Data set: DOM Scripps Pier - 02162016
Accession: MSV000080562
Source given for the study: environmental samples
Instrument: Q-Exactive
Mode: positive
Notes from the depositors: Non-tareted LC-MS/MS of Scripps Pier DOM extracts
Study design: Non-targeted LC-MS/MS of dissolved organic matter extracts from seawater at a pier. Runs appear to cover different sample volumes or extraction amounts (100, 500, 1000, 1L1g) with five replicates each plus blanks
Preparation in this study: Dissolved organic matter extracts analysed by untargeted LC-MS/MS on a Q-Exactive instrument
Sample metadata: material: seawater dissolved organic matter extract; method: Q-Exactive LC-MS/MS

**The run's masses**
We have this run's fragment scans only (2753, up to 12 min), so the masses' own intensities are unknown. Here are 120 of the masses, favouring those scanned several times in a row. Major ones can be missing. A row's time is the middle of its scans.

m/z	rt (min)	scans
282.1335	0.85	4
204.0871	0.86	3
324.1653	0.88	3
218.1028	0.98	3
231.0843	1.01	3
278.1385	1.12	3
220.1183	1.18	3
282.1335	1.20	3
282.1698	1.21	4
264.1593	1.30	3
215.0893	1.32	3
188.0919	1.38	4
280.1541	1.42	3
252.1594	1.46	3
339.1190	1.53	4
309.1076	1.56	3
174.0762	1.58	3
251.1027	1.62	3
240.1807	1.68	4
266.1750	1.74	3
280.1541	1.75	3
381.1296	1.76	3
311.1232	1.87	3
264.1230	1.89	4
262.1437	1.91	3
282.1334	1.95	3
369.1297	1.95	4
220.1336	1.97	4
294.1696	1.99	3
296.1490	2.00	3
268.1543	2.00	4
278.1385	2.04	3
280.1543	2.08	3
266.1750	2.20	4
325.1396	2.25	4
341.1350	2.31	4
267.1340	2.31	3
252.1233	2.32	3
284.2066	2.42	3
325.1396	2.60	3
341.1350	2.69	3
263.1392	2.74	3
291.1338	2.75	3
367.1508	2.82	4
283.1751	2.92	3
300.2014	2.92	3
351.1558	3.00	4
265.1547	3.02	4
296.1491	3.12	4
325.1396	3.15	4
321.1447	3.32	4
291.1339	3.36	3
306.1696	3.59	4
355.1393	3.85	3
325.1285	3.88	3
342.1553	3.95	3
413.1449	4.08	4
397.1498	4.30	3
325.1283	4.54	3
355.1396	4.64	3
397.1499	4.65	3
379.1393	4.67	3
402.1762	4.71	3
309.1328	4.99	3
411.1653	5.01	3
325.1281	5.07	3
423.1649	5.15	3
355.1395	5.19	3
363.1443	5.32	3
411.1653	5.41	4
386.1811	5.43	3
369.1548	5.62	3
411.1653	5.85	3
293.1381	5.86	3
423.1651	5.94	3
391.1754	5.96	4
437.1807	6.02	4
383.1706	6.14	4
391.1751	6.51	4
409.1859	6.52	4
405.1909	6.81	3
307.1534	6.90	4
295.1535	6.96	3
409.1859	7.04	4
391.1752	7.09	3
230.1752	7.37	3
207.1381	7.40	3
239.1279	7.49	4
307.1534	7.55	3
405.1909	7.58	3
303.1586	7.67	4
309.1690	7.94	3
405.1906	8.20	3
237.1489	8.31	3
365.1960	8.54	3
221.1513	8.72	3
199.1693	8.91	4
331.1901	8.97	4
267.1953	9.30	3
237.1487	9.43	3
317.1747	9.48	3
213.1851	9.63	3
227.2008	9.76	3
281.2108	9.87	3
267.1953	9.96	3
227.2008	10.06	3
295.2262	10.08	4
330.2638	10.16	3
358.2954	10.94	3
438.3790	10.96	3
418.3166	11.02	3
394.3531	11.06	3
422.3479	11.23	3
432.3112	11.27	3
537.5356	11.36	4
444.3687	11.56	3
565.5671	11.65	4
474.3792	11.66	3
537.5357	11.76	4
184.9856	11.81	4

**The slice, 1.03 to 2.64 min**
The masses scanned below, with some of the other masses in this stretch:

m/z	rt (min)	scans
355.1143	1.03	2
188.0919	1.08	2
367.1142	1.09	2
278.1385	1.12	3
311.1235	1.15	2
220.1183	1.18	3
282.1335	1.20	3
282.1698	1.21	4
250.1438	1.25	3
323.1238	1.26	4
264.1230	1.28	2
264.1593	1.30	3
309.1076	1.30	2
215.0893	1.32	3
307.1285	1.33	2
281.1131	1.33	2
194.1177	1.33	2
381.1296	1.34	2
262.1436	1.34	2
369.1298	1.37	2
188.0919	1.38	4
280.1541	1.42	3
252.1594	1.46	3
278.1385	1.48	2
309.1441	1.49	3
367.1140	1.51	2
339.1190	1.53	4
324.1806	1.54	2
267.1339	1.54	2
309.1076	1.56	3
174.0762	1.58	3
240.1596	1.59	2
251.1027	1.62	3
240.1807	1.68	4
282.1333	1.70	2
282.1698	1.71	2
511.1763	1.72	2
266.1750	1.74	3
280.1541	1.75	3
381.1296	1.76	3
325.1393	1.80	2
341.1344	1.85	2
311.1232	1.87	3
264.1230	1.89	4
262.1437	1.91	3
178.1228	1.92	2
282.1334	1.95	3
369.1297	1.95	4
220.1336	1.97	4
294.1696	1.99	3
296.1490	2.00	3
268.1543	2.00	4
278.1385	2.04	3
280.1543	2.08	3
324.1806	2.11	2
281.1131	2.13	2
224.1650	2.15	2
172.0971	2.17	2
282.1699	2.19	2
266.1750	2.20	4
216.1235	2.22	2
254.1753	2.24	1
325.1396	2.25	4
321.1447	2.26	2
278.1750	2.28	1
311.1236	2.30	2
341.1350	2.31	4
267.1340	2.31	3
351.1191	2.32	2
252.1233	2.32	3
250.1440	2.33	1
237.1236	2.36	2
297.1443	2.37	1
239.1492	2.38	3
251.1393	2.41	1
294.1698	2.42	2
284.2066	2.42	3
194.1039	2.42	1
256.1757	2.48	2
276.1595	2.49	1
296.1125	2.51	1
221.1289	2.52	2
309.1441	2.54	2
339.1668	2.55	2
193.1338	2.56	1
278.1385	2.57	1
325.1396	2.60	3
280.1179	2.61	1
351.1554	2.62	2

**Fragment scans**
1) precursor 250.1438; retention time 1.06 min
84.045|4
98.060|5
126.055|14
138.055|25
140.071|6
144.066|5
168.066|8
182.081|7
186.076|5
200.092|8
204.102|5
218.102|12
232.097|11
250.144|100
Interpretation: The ion is C14H20NO3+. Confidence 1.00.
Peak formulas, by exact mass:
84.045: C4H6NO+
98.060: C5H8NO+
126.055: C6H8NO2+
138.055: C7H8NO2+
140.071: C7H10NO2+
144.066: C6H10NO3+
168.066: C8H10NO3+ (C6H10 lost)
182.081: C9H12NO3+ (C5H8 lost)
204.102: C12H14NO2+ (C2H6O lost)
250.144: C14H20NO3+ (precursor)

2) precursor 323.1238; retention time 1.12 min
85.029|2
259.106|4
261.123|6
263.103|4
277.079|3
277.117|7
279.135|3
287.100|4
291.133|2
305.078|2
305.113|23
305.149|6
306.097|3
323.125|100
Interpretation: The ion is C15H19N2O6+. Confidence 1.00.
Peak formulas, by exact mass:
85.029: C4H5O2+
259.106: C11H17NO6+•
261.123: C14H17N2O3+ (CH2O3 lost)
263.103: C13H15N2O4+ (C2H4O2 lost)
279.135: C14H19N2O4+ (CO2 lost)
305.113: C15H17N2O5+ (H2O lost)
306.097: C15H16NO6+ (NH3 lost)
323.125: C15H19N2O6+ (precursor)

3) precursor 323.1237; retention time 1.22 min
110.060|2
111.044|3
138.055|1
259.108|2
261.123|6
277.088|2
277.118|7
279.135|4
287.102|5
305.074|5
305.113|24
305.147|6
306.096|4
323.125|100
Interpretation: The ion is C15H19N2O6+. Confidence 1.00.
Peak formulas, by exact mass:
110.060: C6H8NO+
111.044: C6H7O2+
138.055: C7H8NO2+
259.108: C14H15N2O3+ (CH2O2 + H2O lost)
261.123: C14H17N2O3+ (CH2O3 lost)
277.118: C14H17N2O4+ (CH2O2 lost)
279.135: C14H19N2O4+ (CO2 lost)
305.113: C15H17N2O5+ (H2O lost)
323.125: C15H19N2O6+ (precursor)

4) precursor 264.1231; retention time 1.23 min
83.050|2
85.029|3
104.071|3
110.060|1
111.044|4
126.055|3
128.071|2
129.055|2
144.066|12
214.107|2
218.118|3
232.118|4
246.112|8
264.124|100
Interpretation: The ion is C14H18NO4+. Confidence 1.00.
Peak formulas, by exact mass:
83.050: C5H7O+
85.029: C4H5O2+
104.071: C4H10NO2+
110.060: C6H8NO+
111.044: C6H7O2+
126.055: C6H8NO2+
128.071: C6H10NO2+
129.055: C6H9O3+
144.066: C6H10NO3+
214.107: C10H16NO4+ (C4H2 lost)
218.118: C13H16NO2+ (CH2O2 lost)
246.112: C14H16NO3+ (H2O lost)
264.124: C14H18NO4+ (precursor)

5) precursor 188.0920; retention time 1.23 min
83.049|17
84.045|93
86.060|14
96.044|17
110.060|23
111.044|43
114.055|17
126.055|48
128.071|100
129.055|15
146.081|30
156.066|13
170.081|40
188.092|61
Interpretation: The ion is C8H14NO4+. May be an in-source fragment. Confidence 1.00.
Peak formulas, by exact mass:
83.049: C5H7O+
84.045: C4H6NO+
86.060: C4H8NO+
96.044: C5H6NO+ (C3H8O3 lost)
110.060: C6H8NO+ (C2H6O3 lost)
111.044: C6H7O2+ (C2H7NO2 lost)
114.055: C5H8NO2+ (C3H6O2 lost)
126.055: C6H8NO2+ (C2H6O2 lost)
128.071: C6H10NO2+ (C2H4O2 lost)
129.055: C6H9O3+ (C2H5NO lost)
146.081: C6H12NO3+ (C2H2O lost)
156.066: C7H10NO3+ (CH4O lost)
170.081: C8H12NO3+ (H2O lost)
188.092: C8H14NO4+ (precursor)

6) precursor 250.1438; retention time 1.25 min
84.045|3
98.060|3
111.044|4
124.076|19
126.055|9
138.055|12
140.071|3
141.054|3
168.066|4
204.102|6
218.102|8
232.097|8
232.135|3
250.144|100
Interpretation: The ion is C14H20NO3+. Confidence 1.00.
Peak formulas, by exact mass:
84.045: C4H6NO+
98.060: C5H8NO+
111.044: C6H7O2+
124.076: C7H10NO+
126.055: C6H8NO2+
138.055: C7H8NO2+
140.071: C7H10NO2+
141.054: C7H9O3+
168.066: C8H10NO3+ (C6H10 lost)
204.102: C12H14NO2+ (C2H6O lost)
250.144: C14H20NO3+ (precursor)

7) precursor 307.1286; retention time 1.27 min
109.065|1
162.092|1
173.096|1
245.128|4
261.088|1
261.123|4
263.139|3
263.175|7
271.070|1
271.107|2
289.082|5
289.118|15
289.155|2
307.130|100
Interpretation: The ion is C15H19N2O5+. Confidence 1.00.
Peak formulas, by exact mass:
109.065: C7H9O+
162.092: C10H12NO+
173.096: C12H13O+
245.128: C14H17N2O2+ (CH2O3 lost)
261.088: C13H13N2O4+ (C2H6O lost)
261.123: C14H17N2O3+ (CH2O2 lost)
263.139: C14H19N2O3+ (CO2 lost)
289.118: C15H17N2O4+ (H2O lost)
307.130: C15H19N2O5+ (precursor)

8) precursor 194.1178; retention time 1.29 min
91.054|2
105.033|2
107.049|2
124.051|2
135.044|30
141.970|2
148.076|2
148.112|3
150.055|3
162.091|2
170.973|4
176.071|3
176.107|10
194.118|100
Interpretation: The ion is C11H16NO2+. Confidence 1.00.
Peak formulas, by exact mass:
91.054: C7H7+
105.033: C7H5O+ (C4H11NO lost)
107.049: C7H7O+ (C4H9NO lost)
135.044: C8H7O2+ (C3H9N lost)
148.076: C9H10NO+ (C2H6O lost)
148.112: C10H14N+ (CH2O2 lost)
150.055: C8H8NO2+ (C3H8 lost)
162.091: C10H12NO+ (CH4O lost)
176.107: C11H14NO+ (H2O lost)
194.118: C11H16NO2+ (precursor)

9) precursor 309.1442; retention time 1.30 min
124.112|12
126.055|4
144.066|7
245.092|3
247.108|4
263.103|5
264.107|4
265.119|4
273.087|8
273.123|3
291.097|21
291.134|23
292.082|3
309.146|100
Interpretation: The ion is C15H21N2O5+. May be an in-source fragment. Confidence 0.96.
Peak formulas, by exact mass:
124.112: C8H14N+
126.055: C6H8NO2+
144.066: C6H10NO3+
245.092: C13H13N2O3+
247.108: C13H15N2O3+ (C2H6O2 lost)
263.103: C13H15N2O4+ (C2H6O lost)
265.119: C13H17N2O4+ (C2H4O lost)
273.123: C15H17N2O3+ (2 H2O lost)
291.134: C15H19N2O4+ (H2O lost)
309.146: C15H21N2O5+ (precursor)

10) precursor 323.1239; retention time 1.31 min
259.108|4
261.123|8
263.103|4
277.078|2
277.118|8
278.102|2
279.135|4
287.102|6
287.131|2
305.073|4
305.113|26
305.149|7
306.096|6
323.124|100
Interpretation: The ion is C15H19N2O6+. Confidence 1.00.
Peak formulas, by exact mass:
259.108: C14H15N2O3+ (CH2O2 + H2O lost)
261.123: C14H17N2O3+ (CH2O3 lost)
263.103: C13H15N2O4+ (C2H4O2 lost)
277.118: C14H17N2O4+ (CH2O2 lost)
278.102: C14H16NO5+ (CH3NO lost)
279.135: C14H19N2O4+ (CO2 lost)
305.113: C15H17N2O5+ (H2O lost)
323.124: C15H19N2O6+ (precursor)

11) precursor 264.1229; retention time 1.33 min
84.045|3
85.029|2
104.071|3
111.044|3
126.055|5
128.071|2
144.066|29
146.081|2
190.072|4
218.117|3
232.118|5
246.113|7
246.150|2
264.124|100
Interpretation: The ion is C14H18NO4+. Confidence 1.00.
Peak formulas, by exact mass:
84.045: C4H6NO+
85.029: C4H5O2+
104.071: C4H10NO2+
111.044: C6H7O2+
126.055: C6H8NO2+
128.071: C6H10NO2+
144.066: C6H10NO3+
146.081: C6H12NO3+
246.113: C14H16NO3+ (H2O lost)
264.124: C14H18NO4+ (precursor)

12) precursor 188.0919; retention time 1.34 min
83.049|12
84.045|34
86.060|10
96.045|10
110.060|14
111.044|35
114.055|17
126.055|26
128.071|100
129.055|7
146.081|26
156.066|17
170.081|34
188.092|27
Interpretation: The ion is C8H14NO4+. Confidence 1.00. Likely class: Organooxygen compounds. May be an in-source fragment.
Peak formulas, by exact mass:
83.049: C5H7O+
84.045: C4H6NO+
86.060: C4H8NO+
96.045: C5H6NO+ (C3H8O3 lost)
110.060: C6H8NO+ (C2H6O3 lost)
111.044: C6H7O2+ (C2H7NO2 lost)
114.055: C5H8NO2+ (C3H6O2 lost)
126.055: C6H8NO2+ (C2H6O2 lost)
128.071: C6H10NO2+ (C2H4O2 lost)
129.055: C6H9O3+ (C2H5NO lost)
146.081: C6H12NO3+ (C2H2O lost)
156.066: C7H10NO3+ (CH4O lost)
170.081: C8H12NO3+ (H2O lost)
188.092: C8H14NO4+ (precursor)

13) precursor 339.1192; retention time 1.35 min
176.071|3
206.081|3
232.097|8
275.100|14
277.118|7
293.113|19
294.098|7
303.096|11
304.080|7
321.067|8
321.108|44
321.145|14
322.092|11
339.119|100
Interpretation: Ion C15H19N2O7+, likely [M+H]+ of C15H18N2O7; structure open. Confidence 0.87.
Peak formulas, by exact mass:
176.071: C10H10NO2+
206.081: C11H12NO3+
232.097: C13H14NO3+
275.100: C11H17NO7+•
277.118: C14H17N2O4+ (CH2O3 lost)
293.113: C14H17N2O5+ (CH2O2 lost)
294.098: C14H16NO6+ (CH3NO lost)
321.108: C15H17N2O6+ (H2O lost)
322.092: C15H16NO7+ (NH3 lost)
339.119: C15H19N2O7+ (precursor)

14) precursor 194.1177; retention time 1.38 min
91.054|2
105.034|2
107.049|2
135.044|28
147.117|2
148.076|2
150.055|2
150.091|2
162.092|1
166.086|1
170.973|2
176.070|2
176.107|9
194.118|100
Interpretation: The ion is C11H16NO2+. Confidence 1.00.
Peak formulas, by exact mass:
91.054: C7H7+
105.034: C7H5O+ (C4H11NO lost)
107.049: C7H7O+ (C4H9NO lost)
135.044: C8H7O2+ (C3H9N lost)
148.076: C9H10NO+ (C2H6O lost)
150.055: C8H8NO2+ (C3H8 lost)
150.091: C9H12NO+ (C2H4O lost)
162.092: C10H12NO+ (CH4O lost)
166.086: C9H12NO2+ (C2H4 lost)
176.107: C11H14NO+ (H2O lost)
194.118: C11H16NO2+ (precursor)

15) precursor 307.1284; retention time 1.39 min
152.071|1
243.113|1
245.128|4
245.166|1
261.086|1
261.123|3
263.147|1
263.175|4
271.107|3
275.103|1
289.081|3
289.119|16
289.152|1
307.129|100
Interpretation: The ion is C15H19N2O5+. Confidence 1.00.
Peak formulas, by exact mass:
152.071: C8H10NO2+
243.113: C14H15N2O2+ (CH2O2 + H2O lost)
245.128: C14H17N2O2+ (CH2O3 lost)
261.123: C14H17N2O3+ (CH2O2 lost)
275.103: C14H15N2O4+ (CH4O lost)
289.119: C15H17N2O4+ (H2O lost)
307.129: C15H19N2O5+ (precursor)

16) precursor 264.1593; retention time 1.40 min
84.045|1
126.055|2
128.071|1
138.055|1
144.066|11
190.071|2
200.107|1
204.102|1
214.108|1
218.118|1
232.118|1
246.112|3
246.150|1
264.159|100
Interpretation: Tentative composition C15H22NO3+. Confidence 0.76.
Peak formulas, by exact mass:
84.045: C4H6NO+
126.055: C6H8NO2+
128.071: C6H10NO2+
138.055: C7H8NO2+
144.066: C6H10NO3+
200.107: C13H14NO+
204.102: C12H14NO2+ (C3H8O lost)
218.118: C13H16NO2+ (C2H6O lost)
246.150: C15H20NO2+ (H2O lost)
264.159: C15H22NO3+ (precursor)

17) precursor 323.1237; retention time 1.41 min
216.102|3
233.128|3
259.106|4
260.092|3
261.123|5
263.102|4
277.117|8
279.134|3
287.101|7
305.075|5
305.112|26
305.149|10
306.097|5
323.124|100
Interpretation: The ion is C15H19N2O6+. Confidence 0.99.
Peak formulas, by exact mass:
216.102: C13H14NO2+
233.128: C13H17N2O2+ (C2H2O4 lost)
259.106: C11H17NO6+•
260.092: C14H14NO4+ (CH5NO2 lost)
261.123: C14H17N2O3+ (CH2O3 lost)
279.134: C14H19N2O4+ (CO2 lost)
305.112: C15H17N2O5+ (H2O lost)
306.097: C15H16NO6+ (NH3 lost)
323.124: C15H19N2O6+ (precursor)

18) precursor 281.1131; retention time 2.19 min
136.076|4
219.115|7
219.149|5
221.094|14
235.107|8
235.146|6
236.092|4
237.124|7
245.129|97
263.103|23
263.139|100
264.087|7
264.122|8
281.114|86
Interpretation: Tentative composition C13H17N2O5+. This ion alone may not settle the call.

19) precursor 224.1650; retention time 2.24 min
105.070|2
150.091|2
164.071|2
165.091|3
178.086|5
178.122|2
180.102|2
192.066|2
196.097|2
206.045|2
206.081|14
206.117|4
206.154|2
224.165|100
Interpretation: Ion C13H22NO2+, likely [M+H]+ of C13H21NO2; structure open.

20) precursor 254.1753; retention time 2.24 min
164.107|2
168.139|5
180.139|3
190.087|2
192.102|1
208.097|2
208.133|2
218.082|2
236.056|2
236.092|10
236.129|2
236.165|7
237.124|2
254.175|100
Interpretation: Tentative composition C14H24NO3+. The call may need more than this one scan. Confidence 0.62.
Peak formulas, by exact mass:
164.107: C10H14NO+ (C4H10O2 lost)
168.139: C10H18NO+ (C4H6O2 lost)
180.139: C11H18NO+ (C3H6O2 lost)
192.102: C11H14NO2+
208.133: C12H18NO2+ (C2H6O lost)
236.165: C14H22NO2+ (H2O lost)
254.175: C14H24NO3+ (precursor)

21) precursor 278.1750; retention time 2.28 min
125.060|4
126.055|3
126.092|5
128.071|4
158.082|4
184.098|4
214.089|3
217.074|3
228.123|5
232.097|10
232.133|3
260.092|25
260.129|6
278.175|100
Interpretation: Mass differences fit C2H6O to 232.133. Small ions: 158.082 C7H12NO3+, 128.071 C6H10NO2+, 126.092 C7H12NO+, 126.055 C6H8NO2+, 125.060 C7H9O2+. No confident formula. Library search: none.

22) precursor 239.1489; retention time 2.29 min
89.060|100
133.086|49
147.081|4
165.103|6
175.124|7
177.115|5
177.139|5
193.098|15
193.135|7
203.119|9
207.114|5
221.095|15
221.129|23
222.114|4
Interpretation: Small ions: 165.103 C9H13N2O+, 133.086 C6H13O3+, 89.060 C4H9O2+. Possible markers: 133.086 (polyethylene glycol unit), 89.060 (polyethylene glycol unit). Ranked ion formulas (unconfirmed): C10H23O6+ 0.22. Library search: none.

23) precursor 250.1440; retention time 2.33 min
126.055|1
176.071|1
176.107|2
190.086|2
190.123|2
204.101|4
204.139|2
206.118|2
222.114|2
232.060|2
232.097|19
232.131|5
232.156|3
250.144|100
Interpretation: The ion is C14H20NO3+.

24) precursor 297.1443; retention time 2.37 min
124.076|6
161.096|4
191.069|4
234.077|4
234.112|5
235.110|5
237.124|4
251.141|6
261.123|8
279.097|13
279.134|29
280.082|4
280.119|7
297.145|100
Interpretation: The ion is C14H21N2O5+. Confidence 0.99.
Peak formulas, by exact mass:
124.076: C7H10NO+
161.096: C11H13O+
234.077: C12H12NO4+
234.112: C13H16NO3+ (CH5NO2 lost)
237.124: C12H17N2O3+ (C2H4O2 lost)
261.123: C14H17N2O3+ (2 H2O lost)
279.134: C14H19N2O4+ (H2O lost)
280.119: C14H18NO5+ (NH3 lost)
297.145: C14H21N2O5+ (precursor)

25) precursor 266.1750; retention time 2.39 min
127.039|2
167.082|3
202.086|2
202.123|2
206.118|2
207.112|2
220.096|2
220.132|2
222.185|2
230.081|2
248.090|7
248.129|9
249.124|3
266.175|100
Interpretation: The ion is C15H24NO3+.

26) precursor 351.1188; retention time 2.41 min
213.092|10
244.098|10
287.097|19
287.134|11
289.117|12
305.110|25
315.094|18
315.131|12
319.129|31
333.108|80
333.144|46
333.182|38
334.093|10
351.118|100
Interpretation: Mass differences fit NH3 to 334.093, H2O to 333.108. No confident formula. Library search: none.

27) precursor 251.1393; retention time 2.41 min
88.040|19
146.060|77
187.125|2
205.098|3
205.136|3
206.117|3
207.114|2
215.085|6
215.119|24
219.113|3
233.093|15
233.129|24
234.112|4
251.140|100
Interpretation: The ion is C13H19N2O3+. Confidence 1.00.
Peak formulas, by exact mass:
88.040: C3H6NO2+
146.060: C9H8NO+
206.117: C12H16NO2+ (CH3NO lost)
215.119: C13H15N2O+ (2 H2O lost)
233.129: C13H17N2O2+ (H2O lost)
251.140: C13H19N2O3+ (precursor)

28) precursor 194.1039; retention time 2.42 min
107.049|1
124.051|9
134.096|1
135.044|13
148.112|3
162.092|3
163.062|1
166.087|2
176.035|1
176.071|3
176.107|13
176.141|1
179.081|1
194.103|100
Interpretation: Tentative composition C8H12N5O+.

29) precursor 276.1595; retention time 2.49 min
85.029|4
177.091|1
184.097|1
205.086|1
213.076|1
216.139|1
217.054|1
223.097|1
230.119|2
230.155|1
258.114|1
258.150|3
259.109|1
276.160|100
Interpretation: The ion is C16H22NO3+. Confidence 0.97.
Peak formulas, by exact mass:
85.029: C4H5O2+
177.091: C11H13O2+ (C5H9NO lost)
184.097: C9H14NO3+ (C7H8 lost)
205.086: C12H13O3+ (C4H9N lost)
216.139: C14H18NO+ (C2H4O2 lost)
230.119: C14H16NO2+ (C2H6O lost)
230.155: C15H20NO+ (CH2O2 lost)
276.160: C16H22NO3+ (precursor)
Candidates for C16H21NO3 [M+H]+, with the chance of each:
Annotine, CC12CC34C5CCCN3CC=CC4(O)C1CC5OC2=O: 0.22
not listed: 0.78

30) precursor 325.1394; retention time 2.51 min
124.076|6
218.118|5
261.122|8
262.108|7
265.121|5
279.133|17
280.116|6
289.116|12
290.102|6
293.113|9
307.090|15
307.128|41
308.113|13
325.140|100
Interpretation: The ion is C15H21N2O6+. Confidence 0.99.
Peak formulas, by exact mass:
124.076: C7H10NO+
218.118: C13H16NO2+
262.108: C14H16NO4+ (CH5NO2 lost)
279.133: C14H19N2O4+ (CH2O2 lost)
290.102: C15H16NO5+ (H2O + NH3 lost)
293.113: C14H17N2O5+ (CH4O lost)
307.128: C15H19N2O5+ (H2O lost)
308.113: C15H18NO6+ (NH3 lost)
325.140: C15H21N2O6+ (precursor)

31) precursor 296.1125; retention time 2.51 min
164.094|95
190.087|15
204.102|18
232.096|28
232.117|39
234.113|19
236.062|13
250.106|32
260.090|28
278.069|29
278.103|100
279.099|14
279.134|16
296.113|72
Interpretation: Tentative composition C14H18NO6+.

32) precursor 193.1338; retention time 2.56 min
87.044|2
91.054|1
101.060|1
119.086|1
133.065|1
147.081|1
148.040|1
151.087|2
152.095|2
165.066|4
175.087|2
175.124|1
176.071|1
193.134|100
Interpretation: The ion is C11H17N2O+.

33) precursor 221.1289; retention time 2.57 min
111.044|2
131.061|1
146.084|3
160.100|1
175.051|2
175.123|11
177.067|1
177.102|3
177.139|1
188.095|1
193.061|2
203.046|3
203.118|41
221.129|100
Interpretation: The ion is C12H17N2O2+. Confidence 1.00.
Peak formulas, by exact mass:
111.044: C6H7O2+
175.123: C11H15N2+ (CH2O2 lost)
177.102: C10H13N2O+ (C2H4O lost)
203.118: C12H15N2O+ (H2O lost)
221.129: C12H17N2O2+ (precursor)

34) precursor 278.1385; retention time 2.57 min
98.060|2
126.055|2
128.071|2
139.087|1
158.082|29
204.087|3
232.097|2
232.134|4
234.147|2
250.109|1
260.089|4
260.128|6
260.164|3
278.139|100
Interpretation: The ion is C15H20NO4+. Confidence 1.00.
Peak formulas, by exact mass:
98.060: C5H8NO+
126.055: C6H8NO2+
128.071: C6H10NO2+
158.082: C7H12NO3+
232.097: C13H14NO3+ (C2H6O lost)
232.134: C14H18NO2+ (CH2O2 lost)
260.128: C15H18NO3+ (H2O lost)
278.139: C15H20NO4+ (precursor)

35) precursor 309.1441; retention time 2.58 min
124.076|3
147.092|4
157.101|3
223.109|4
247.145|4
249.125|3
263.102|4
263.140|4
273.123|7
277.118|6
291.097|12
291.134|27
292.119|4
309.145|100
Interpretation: The ion is C15H21N2O5+. Confidence 1.00.
Peak formulas, by exact mass:
124.076: C7H10NO+
147.092: C9H11N2+
157.101: C12H13+
223.109: C11H15N2O3+ (C4H6O2 lost)
247.145: C14H19N2O2+ (CH2O3 lost)
263.102: C13H15N2O4+ (C2H6O lost)
263.140: C14H19N2O3+ (CH2O2 lost)
277.118: C14H17N2O4+ (CH4O lost)
291.134: C15H19N2O4+ (H2O lost)
292.119: C15H18NO5+ (NH3 lost)
309.145: C15H21N2O5+ (precursor)

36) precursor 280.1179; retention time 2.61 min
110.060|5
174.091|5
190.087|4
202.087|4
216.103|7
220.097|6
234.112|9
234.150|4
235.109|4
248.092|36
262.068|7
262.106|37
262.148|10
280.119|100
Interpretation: The ion is C14H18NO5+. Confidence 1.00.
Peak formulas, by exact mass:
110.060: C6H8NO+
174.091: C11H12NO+
190.087: C11H12NO2+ (C3H6O3 lost)
202.087: C12H12NO2+ (C2H6O3 lost)
216.103: C13H14NO2+ (CH2O2 + H2O lost)
220.097: C12H14NO3+ (C2H4O2 lost)
234.112: C13H16NO3+ (CH2O2 lost)
248.092: C13H14NO4+ (CH4O lost)
280.119: C14H18NO5+ (precursor)

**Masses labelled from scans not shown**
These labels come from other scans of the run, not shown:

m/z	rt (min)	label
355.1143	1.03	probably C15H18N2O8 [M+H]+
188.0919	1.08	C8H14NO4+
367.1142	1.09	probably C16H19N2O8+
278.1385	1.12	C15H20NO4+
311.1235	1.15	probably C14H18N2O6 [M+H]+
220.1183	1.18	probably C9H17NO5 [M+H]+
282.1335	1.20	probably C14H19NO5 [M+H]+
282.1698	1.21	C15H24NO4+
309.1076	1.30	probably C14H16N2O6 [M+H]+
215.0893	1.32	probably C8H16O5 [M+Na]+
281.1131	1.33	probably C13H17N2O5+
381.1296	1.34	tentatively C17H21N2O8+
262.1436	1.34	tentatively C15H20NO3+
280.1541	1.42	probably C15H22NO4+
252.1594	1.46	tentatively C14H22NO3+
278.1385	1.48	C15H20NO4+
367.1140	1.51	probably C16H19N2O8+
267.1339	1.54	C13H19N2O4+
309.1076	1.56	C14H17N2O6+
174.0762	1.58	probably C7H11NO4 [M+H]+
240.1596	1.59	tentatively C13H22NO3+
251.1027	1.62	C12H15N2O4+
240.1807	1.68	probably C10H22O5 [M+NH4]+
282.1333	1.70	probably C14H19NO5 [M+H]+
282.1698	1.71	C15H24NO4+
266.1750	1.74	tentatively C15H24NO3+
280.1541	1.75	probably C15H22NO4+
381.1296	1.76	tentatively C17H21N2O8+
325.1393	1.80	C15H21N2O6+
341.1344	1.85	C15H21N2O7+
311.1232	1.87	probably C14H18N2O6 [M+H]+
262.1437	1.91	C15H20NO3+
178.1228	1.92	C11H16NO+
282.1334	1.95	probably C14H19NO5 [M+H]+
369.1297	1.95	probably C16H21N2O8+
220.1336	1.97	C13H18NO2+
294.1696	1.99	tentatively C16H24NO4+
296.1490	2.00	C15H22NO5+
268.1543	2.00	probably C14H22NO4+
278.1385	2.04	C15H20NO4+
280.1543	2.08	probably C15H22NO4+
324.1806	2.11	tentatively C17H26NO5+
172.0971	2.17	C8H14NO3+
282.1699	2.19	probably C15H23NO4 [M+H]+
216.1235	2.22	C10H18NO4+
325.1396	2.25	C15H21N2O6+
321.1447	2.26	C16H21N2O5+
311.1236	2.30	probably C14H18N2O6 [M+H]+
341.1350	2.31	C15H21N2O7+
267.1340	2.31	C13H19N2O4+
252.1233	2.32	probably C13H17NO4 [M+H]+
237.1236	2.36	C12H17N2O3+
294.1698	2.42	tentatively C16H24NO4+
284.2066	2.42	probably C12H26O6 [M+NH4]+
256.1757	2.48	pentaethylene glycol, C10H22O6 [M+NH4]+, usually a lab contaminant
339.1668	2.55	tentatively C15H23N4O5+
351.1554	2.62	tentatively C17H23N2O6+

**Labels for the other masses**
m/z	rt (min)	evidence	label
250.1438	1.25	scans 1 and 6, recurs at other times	C14H20NO3+ (perhaps background, or a peak's tail)
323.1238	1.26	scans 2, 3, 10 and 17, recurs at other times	C15H19N2O6+ (perhaps background, or a peak's tail)
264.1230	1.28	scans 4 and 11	C14H18NO4+
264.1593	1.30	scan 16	tentatively C15H22NO3+
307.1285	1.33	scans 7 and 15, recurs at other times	C15H19N2O5+ (perhaps background, or a peak's tail)
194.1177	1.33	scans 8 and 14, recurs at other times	C11H16NO2+ (perhaps background, or a peak's tail)
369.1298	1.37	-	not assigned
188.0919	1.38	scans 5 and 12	C8H14NO4+
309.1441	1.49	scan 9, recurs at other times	probably C15H21N2O5+ (perhaps background, or a peak's tail)
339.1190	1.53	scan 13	probably C15H18N2O7 [M+H]+
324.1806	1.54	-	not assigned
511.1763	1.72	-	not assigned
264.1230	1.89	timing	probably [M+H-H2O]+ of the molecule that gives 282.1334 (C14H19NO5)
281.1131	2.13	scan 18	tentatively C13H17N2O5+
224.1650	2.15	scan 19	probably C13H21NO2 [M+H]+
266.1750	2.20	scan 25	probably C15H24NO3+
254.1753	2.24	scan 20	tentatively C14H24NO3+
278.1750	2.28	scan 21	not assigned
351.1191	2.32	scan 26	not assigned
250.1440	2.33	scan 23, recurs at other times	probably C14H20NO3+ (perhaps background, or a peak's tail)
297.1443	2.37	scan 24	C14H21N2O5+
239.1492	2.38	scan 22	not assigned
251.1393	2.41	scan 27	C13H19N2O3+
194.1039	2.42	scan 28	tentatively C8H12N5O+
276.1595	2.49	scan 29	C16H22NO3+
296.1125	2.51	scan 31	tentatively C14H18NO6+
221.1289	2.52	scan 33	C12H17N2O2+
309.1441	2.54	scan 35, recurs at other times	C15H21N2O5+ (perhaps background, or a peak's tail)
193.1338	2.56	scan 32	probably C11H17N2O+
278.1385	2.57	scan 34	C15H20NO4+
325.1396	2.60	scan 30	C15H21N2O6+
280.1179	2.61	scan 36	C14H18NO5+

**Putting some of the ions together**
- At 1.95 min, 2 masses probably come from one molecule, C14H19NO5: 282.1334 [M+H]+ and 264.1230 [M+H-H2O]+.